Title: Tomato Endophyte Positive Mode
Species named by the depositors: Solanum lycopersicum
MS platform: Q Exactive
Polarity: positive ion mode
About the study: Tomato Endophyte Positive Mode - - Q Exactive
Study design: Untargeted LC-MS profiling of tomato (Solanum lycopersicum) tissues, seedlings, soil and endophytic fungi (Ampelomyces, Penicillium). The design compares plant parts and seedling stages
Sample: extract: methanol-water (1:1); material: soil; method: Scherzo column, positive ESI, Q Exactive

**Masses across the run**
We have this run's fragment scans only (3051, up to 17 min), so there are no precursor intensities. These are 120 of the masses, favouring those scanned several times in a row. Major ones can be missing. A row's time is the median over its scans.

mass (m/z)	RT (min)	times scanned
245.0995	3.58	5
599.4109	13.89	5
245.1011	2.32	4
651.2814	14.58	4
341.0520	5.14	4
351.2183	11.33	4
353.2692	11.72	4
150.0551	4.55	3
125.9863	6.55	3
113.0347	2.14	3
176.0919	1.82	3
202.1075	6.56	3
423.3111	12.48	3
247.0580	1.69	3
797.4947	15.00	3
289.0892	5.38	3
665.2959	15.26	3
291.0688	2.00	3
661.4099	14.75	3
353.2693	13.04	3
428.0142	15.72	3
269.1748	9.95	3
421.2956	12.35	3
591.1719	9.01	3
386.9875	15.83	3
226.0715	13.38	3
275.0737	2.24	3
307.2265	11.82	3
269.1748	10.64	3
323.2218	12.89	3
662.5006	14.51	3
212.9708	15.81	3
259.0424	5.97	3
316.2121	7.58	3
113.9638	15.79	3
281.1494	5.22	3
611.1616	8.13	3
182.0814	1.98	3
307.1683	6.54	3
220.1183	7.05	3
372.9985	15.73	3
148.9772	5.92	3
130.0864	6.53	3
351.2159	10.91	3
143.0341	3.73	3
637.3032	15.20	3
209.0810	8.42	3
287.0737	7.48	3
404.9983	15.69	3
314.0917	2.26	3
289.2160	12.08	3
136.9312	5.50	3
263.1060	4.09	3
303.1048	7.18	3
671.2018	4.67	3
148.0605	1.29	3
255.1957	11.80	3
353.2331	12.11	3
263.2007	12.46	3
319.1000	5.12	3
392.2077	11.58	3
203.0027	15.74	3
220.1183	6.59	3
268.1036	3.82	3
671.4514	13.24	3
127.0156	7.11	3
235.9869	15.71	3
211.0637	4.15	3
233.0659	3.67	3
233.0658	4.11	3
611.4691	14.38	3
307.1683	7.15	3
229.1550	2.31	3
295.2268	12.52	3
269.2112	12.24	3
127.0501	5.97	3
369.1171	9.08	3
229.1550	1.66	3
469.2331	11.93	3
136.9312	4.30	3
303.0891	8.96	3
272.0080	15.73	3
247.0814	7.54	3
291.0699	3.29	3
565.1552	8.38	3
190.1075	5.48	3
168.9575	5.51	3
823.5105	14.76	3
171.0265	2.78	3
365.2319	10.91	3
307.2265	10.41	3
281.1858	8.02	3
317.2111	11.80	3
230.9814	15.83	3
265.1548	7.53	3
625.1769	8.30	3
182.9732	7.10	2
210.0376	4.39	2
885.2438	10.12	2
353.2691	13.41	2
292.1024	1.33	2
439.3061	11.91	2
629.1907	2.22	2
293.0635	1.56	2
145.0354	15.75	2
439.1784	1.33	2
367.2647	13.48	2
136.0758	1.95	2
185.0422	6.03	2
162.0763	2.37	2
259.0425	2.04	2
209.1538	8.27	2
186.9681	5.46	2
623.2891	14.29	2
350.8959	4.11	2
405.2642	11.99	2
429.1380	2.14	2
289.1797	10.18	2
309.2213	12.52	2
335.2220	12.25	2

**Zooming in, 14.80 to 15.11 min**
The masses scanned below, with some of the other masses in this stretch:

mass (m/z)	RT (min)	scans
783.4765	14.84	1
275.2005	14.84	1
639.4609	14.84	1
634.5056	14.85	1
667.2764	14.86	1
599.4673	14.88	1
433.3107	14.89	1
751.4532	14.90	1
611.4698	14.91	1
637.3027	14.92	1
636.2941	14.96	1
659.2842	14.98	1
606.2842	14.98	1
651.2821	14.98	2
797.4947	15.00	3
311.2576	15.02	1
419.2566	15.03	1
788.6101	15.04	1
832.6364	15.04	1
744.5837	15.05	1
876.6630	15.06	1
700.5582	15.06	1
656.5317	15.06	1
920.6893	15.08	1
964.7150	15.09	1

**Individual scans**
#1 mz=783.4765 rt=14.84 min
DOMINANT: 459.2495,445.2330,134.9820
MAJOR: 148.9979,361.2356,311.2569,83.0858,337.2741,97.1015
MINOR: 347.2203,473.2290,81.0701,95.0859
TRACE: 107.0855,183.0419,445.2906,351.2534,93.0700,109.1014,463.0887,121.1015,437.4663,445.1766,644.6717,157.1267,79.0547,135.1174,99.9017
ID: By mass alone: 97.1015 C7H13+, 95.0859 C7H11+, 83.0858 C6H11+, 81.0701 C6H9+. No confident formula. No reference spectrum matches.

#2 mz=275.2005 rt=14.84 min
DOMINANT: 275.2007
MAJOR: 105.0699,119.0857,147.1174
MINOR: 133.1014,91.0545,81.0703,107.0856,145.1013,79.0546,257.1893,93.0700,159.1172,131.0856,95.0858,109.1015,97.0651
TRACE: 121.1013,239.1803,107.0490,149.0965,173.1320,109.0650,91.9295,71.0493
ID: The ion is C18H27O2+. Possibly formed in the source. (p = 1.00).
Assigned peaks: 71.0493: C4H7O+; 79.0546: C6H7+; 81.0703: C6H9+; 91.0545: C7H7+; 93.0700: C7H9+; 95.0858: C7H11+; 97.0651: C6H9O+; 105.0699: C8H9+; 107.0490: C7H7O+; 107.0856: C8H11+; 109.0650: C7H9O+; 109.1015: C8H13+; 119.0857: C9H11+; 121.1013: C9H13+; 131.0856: C10H11+; 133.1014: C10H13+; 145.1013: C11H13+; 147.1174: C11H15+; 149.0965: C10H13O+; 159.1172: C12H15+; 173.1320: C13H17+; 239.1803: C18H23+; 257.1893: C18H25O+; 275.2007: C18H27O2+ precursor

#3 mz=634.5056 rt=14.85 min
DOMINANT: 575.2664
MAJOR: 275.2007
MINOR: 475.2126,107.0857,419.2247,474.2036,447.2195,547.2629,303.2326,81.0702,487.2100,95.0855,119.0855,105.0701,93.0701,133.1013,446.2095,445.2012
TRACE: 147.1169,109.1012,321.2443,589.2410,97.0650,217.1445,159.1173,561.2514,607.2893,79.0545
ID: By mass alone: 133.1013 C10H13+, 119.0855 C9H11+, 107.0857 C8H11+, 105.0701 C8H9+, 95.0855 C7H11+, 93.0701 C7H9+, 81.0702 C6H9+. No confident formula. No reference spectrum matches.

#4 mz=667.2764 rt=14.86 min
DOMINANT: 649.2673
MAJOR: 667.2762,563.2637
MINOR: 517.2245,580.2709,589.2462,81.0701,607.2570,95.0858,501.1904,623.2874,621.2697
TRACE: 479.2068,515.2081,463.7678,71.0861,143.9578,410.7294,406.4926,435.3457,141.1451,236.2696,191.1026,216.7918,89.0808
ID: Ion C37H39N4O8+, likely [M+H]+ of C37H38N4O8; structure open. (p = 0.81).
Assigned peaks: 71.0861: C5H11+; 81.0701: C6H9+; 95.0858: C7H11+; 501.1904: C30H29O7+; 580.2709: C36H38NO6+; 589.2462: C35H33N4O5+; 607.2570: C35H35N4O6+; 621.2697: C36H37N4O6+; 623.2874: C36H39N4O6+; 649.2673: C37H37N4O7+; 667.2762: C37H39N4O8+ precursor
Candidates for C37H38N4O8 [M+H]+, with the chance of each: C=CC1=C(C)C2=NC1=CC1=NC(=C(CC)C1=CO)C=C1N=C3C(=C1C)C(=O)OC(O)(C(=O)OC)C3=C1NC(=C2)C(C)C1CCC(=O)OCC: 21%; C=CC1=C(C)C2=NC1=CC1=NC(=CC3=NC4=C(C5=NC(=C2)C(C)C5CCC(=O)OCCO)C(O)(C(=O)OC)OC(=O)C4=C3C)C(CC)=C1C (in silico): 3%; none of these: 76%

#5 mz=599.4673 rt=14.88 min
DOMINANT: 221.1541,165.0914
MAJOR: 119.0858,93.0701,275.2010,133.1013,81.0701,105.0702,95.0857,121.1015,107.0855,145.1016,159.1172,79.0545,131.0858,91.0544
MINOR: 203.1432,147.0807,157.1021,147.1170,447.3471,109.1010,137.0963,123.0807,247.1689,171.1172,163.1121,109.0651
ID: Formula candidates: C38H63O5+, score 0.89. Top candidate: [M+H]+ of C38H62O5. If C38H63O5+: assigned product ions: 447.3471 C28H47O4+, 275.2010 C18H27O2+, 247.1689 C16H23O2+, 221.1541 C14H21O2+, 203.1432 C14H19O+, 171.1172 C13H15+, 165.0914 C10H13O2+, 163.1121 C11H15O+, 159.1172 C12H15+, 157.1021 C12H13+, 147.1170 C11H15+, 147.0807 C10H11O+, 145.1016 C11H13+, 137.0963 C9H13O+, 133.1013 C10H13+, 131.0858 C10H11+, 123.0807 C8H11O+, 121.1015 C9H13+, 119.0858 C9H11+, 109.1010 C8H13+, 109.0651 C7H9O+, 107.0855 C8H11+, 105.0702 C8H9+, 95.0857 C7H11+, 93.0701 C7H9+, 91.0544 C7H7+, 81.0701 C6H9+, 79.0545 C6H7+. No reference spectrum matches.

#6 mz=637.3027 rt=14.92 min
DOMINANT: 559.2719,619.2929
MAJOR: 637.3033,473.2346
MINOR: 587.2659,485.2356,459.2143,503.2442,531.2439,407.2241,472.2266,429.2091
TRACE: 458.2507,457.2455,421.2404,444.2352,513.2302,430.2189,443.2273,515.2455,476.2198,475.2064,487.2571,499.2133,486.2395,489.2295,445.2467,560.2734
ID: Ion C37H41N4O6+, likely [M+H]+ of C37H40N4O6; structure open. (p = 0.96). Likely class: Tetrapyrroles and derivatives.
Assigned peaks: 429.2091: C29H25N4+; 457.2455: C24H33N4O5+; 559.2719: C35H35N4O3+; 587.2659: C36H35N4O4+; 619.2929: C37H39N4O5+; 637.3033: C37H41N4O6+ precursor

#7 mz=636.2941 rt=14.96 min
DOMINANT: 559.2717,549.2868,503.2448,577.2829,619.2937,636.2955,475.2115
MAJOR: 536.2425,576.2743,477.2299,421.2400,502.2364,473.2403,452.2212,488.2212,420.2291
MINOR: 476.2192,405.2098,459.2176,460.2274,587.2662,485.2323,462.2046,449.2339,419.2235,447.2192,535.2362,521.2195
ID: Losses from the precursor: C2H4O2 to 576.2743. Formula candidates: C32H47NO10P+, score 0.12. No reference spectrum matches.

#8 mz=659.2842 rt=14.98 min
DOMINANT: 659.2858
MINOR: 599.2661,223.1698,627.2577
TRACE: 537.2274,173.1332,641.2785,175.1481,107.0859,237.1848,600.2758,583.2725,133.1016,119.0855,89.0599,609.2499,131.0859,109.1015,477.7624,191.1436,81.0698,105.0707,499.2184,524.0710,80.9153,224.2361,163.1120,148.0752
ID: Elutes with scan 6, and the two masses fit one molecule, C37H40N4O6, as [M+H]+ there and [M+Na]+ here. So this ion is probably C37H40N4NaO6+.
Assigned peaks: 81.0698: C6H9+; 105.0707: C8H9+; 107.0859: C8H11+; 109.1015: C8H13+; 119.0855: C9H11+; 131.0859: C10H11+; 133.1016: C10H13+; 148.0752: C9H10NO+; 163.1120: C11H15O+; 173.1332: C13H17+; 175.1481: C13H19+; 191.1436: C13H19O+; 223.1698: C14H23O2+; 237.1848: C15H25O2+; 583.2725: C37H35N4O3+; 627.2577: C36H36N4NaO5+; 659.2858: C37H40N4NaO6+ precursor

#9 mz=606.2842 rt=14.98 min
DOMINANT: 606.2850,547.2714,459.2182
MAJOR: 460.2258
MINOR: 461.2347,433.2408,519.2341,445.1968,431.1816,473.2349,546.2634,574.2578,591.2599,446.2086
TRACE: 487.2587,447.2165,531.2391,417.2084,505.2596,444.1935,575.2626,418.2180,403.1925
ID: Losses from the precursor: C6H10O4 to 460.2258. Formula candidates: C30H44N3O8S+, score 0.09. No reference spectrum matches.

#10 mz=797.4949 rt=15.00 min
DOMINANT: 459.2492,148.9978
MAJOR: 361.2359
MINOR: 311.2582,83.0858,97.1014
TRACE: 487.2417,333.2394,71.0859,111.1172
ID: By mass alone: 97.1014 C7H13+, 83.0858 C6H11+. No confident formula. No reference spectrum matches.

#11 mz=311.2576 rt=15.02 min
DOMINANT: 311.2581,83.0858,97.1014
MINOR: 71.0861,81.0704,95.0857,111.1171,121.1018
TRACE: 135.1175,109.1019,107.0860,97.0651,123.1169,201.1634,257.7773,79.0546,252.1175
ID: The ion is C19H35O3+. (p = 1.00). Likely class: Glycerolipids.
Assigned peaks: 71.0861: C5H11+; 79.0546: C6H7+; 81.0704: C6H9+; 83.0858: C6H11+; 95.0857: C7H11+; 97.0651: C6H9O+; 97.1014: C7H13+; 107.0860: C8H11+; 109.1019: C8H13+; 111.1171: C8H15+; 121.1018: C9H13+; 123.1169: C9H15+; 135.1175: C10H15+; 311.2581: C19H35O3+ precursor

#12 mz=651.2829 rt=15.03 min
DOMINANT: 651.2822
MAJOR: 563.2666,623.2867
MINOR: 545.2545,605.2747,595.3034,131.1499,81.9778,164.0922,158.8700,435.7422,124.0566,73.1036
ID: Tentative composition C37H39N4O7+. (p = 0.73).
Assigned peaks: 164.0922: C6H14NO4+; 563.2666: C34H35N4O4+; 605.2747: C36H37N4O5+; 623.2867: C36H39N4O6+; 651.2822: C37H39N4O7+ precursor

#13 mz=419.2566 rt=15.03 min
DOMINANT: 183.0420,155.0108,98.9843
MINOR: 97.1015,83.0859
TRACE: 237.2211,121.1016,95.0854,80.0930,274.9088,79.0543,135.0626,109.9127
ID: Formula candidates: C21H40O6P+, score 0.65; C26H36NaO3+, score 0.09. Top candidate: [M+H]+ of C21H39O6P. If C21H40O6P+: fragment formulas: 237.2211 C16H29O+, 183.0420 C5H12O5P+, 155.0108 C3H8O5P+, 98.9843 H4O4P+, 97.1015 C7H13+, 83.0859 C6H11+. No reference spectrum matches.

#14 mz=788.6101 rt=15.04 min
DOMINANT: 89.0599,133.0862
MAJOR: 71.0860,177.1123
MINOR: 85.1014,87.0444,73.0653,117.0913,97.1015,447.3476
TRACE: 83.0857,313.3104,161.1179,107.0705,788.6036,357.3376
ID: [M+NH4]+ of C40H82O13; a weak lead is CCCCCCCCCCCCCCCCOCCOCCOCCOCCOCCOCCOCCOCCOCCOCCOCCOCCO or something close to it. (p = 0.52). Likely class: Organooxygen compounds.
Assigned peaks: 71.0860: C5H11+; 73.0653: C4H9O+; 85.1014: C6H13+; 87.0444: C4H7O2+; 89.0599: C4H9O2+; 97.1015: C7H13+; 117.0913: C6H13O2+; 133.0862: C6H13O3+; 177.1123: C8H17O4+; 788.6036: C40H86NO13+ precursor
Candidates for C40H82O13 [M+NH4]+, with the chance of each: CCCCCCCCCCCCCCCCOCCOCCOCCOCCOCCOCCOCCOCCOCCOCCOCCOCCO: 38%; CCCCCCCCC(CCCCCC)COCCOCCOCCOCCOCCOCCOCCOCCOCCOCCOCCOCCO: 5%; CCCCCCCCCCCCC(CC)COCCOCCOCCOCCOCCOCCOCCOCCOCCOCCOCCOCCO: 4%; none of these: 53%

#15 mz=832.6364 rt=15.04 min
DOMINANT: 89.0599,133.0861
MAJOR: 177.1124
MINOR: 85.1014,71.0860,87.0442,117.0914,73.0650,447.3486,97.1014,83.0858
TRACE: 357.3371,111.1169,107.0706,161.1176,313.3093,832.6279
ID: [M+NH4]+ of C42H86O14; a weak lead is CCCCCCCCCCCCCCCCOCCOCCOCCOCCOCCOCCOCCOCCOCCOCCOCCOCCOCCO or something close to it. (p = 0.56).
Assigned peaks: 71.0860: C5H11+; 73.0650: C4H9O+; 83.0858: C6H11+; 85.1014: C6H13+; 87.0442: C4H7O2+; 89.0599: C4H9O2+; 97.1014: C7H13+; 117.0914: C6H13O2+; 133.0861: C6H13O3+; 177.1124: C8H17O4+; 357.3371: C22H45O3+; 447.3486: C28H47O4+; 832.6279: C42H90NO14+ precursor

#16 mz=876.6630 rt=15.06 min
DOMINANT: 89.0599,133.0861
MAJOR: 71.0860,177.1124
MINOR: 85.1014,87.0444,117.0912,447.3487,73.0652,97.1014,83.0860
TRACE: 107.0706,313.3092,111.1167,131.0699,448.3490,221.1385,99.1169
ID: [M+NH4]+ of C44H90O15; a weak lead is CCCCCCCCCCCCCCCCOCCOCCOCCOCCOCCOCCOCCOCCOCCOCCOCCOCCOCCOCCO or something close to it. (p = 0.52). Likely class: Organooxygen compounds.
Assigned peaks: 71.0860: C5H11+; 73.0652: C4H9O+; 83.0860: C6H11+; 85.1014: C6H13+; 87.0444: C4H7O2+; 89.0599: C4H9O2+; 97.1014: C7H13+; 107.0706: C4H11O3+; 117.0912: C6H13O2+; 133.0861: C6H13O3+; 177.1124: C8H17O4+; 447.3487: C28H47O4+
Candidates for C44H90O15 [M+NH4]+, with the chance of each: CCCCCCCCCCCCCCCCOCCOCCOCCOCCOCCOCCOCCOCCOCCOCCOCCOCCOCCOCCO: 43%; none of these: 57%

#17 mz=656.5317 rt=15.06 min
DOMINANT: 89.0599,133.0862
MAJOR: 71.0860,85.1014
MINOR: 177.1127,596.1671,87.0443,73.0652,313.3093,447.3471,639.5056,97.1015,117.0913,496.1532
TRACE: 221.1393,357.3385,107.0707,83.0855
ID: [M+NH4]+ of C34H70O10; a weak lead is CCCCCCCCCCCCCCCCOCCOCCOCCOCCOCCOCCOCCOCCOCCO or something close to it. (p = 0.65).
Assigned peaks: 71.0860: C5H11+; 73.0652: C4H9O+; 85.1014: C6H13+; 87.0443: C4H7O2+; 97.1015: C7H13+; 117.0913: C6H13O2+; 313.3093: C20H41O2+; 639.5056: C34H71O10+

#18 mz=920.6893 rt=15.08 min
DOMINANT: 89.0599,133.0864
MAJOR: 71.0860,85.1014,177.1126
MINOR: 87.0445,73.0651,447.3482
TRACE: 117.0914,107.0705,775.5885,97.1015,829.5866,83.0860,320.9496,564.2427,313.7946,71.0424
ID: [M+NH4]+ of C46H94O16; a weak lead is CCCCCCCCCCCCCCCCOCCOCCOCCOCCOCCOCCOCCOCCOCCOCCOCCOCCOCCOCCOCCO or something close to it. (p = 0.51).
Assigned peaks: 71.0860: C5H11+; 73.0651: C4H9O+; 85.1014: C6H13+; 87.0445: C4H7O2+; 89.0599: C4H9O2+; 107.0705: C4H11O3+; 117.0914: C6H13O2+; 133.0864: C6H13O3+; 177.1126: C8H17O4+; 447.3482: C28H47O4+
Candidates for C46H94O16 [M+NH4]+, with the chance of each: CCCCCCCCCCCCCCCCOCCOCCOCCOCCOCCOCCOCCOCCOCCOCCOCCOCCOCCOCCOCCO: 37%; none of these: 63%

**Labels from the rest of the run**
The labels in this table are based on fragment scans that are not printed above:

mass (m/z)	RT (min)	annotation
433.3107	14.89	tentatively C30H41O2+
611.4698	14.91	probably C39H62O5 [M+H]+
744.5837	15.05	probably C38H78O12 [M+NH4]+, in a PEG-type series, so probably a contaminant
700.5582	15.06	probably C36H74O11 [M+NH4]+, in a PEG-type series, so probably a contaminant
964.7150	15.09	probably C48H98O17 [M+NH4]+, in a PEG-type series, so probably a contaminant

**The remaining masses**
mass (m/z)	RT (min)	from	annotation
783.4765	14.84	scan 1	unknown
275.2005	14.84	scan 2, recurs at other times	C18H27O2+ (perhaps background, or a peak's tail)
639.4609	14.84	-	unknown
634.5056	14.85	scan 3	unknown
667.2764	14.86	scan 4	probably C37H38N4O8 [M+H]+
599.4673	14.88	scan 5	unknown
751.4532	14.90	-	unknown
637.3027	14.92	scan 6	probably C37H40N4O6 [M+H]+
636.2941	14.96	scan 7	unknown
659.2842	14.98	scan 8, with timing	probably [M+Na]+ of the molecule that gives 637.3027 (C37H40N4O6)
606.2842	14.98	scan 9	unknown
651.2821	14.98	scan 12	tentatively C37H39N4O7+
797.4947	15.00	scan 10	unknown
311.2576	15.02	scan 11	C19H35O3+
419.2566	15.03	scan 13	unknown
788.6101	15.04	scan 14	tentatively CCCCCCCCCCCCCCCCOCCOCCOCCOCCOCCOCCOCCOCCOCCOCCOCCOCCO or an isomer, C40H82O13 [M+NH4]+, usually a lab contaminant
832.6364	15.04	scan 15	tentatively CCCCCCCCCCCCCCCCOCCOCCOCCOCCOCCOCCOCCOCCOCCOCCOCCOCCOCCO or an isomer, C42H86O14 [M+NH4]+, usually a lab contaminant
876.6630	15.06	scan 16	tentatively CCCCCCCCCCCCCCCCOCCOCCOCCOCCOCCOCCOCCOCCOCCOCCOCCOCCOCCOCCO or an isomer, C44H90O15 [M+NH4]+, usually a lab contaminant
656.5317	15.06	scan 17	tentatively CCCCCCCCCCCCCCCCOCCOCCOCCOCCOCCOCCOCCOCCOCCO or an isomer, C34H70O10 [M+NH4]+, usually a lab contaminant
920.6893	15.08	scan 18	tentatively CCCCCCCCCCCCCCCCOCCOCCOCCOCCOCCOCCOCCOCCOCCOCCOCCOCCOCCOCCOCCO or an isomer, C46H94O16 [M+NH4]+, usually a lab contaminant

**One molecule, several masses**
- At 14.92 min, 2 masses probably come from one molecule, C37H40N4O6: 637.3027 [M+H]+ and 659.2842 [M+Na]+.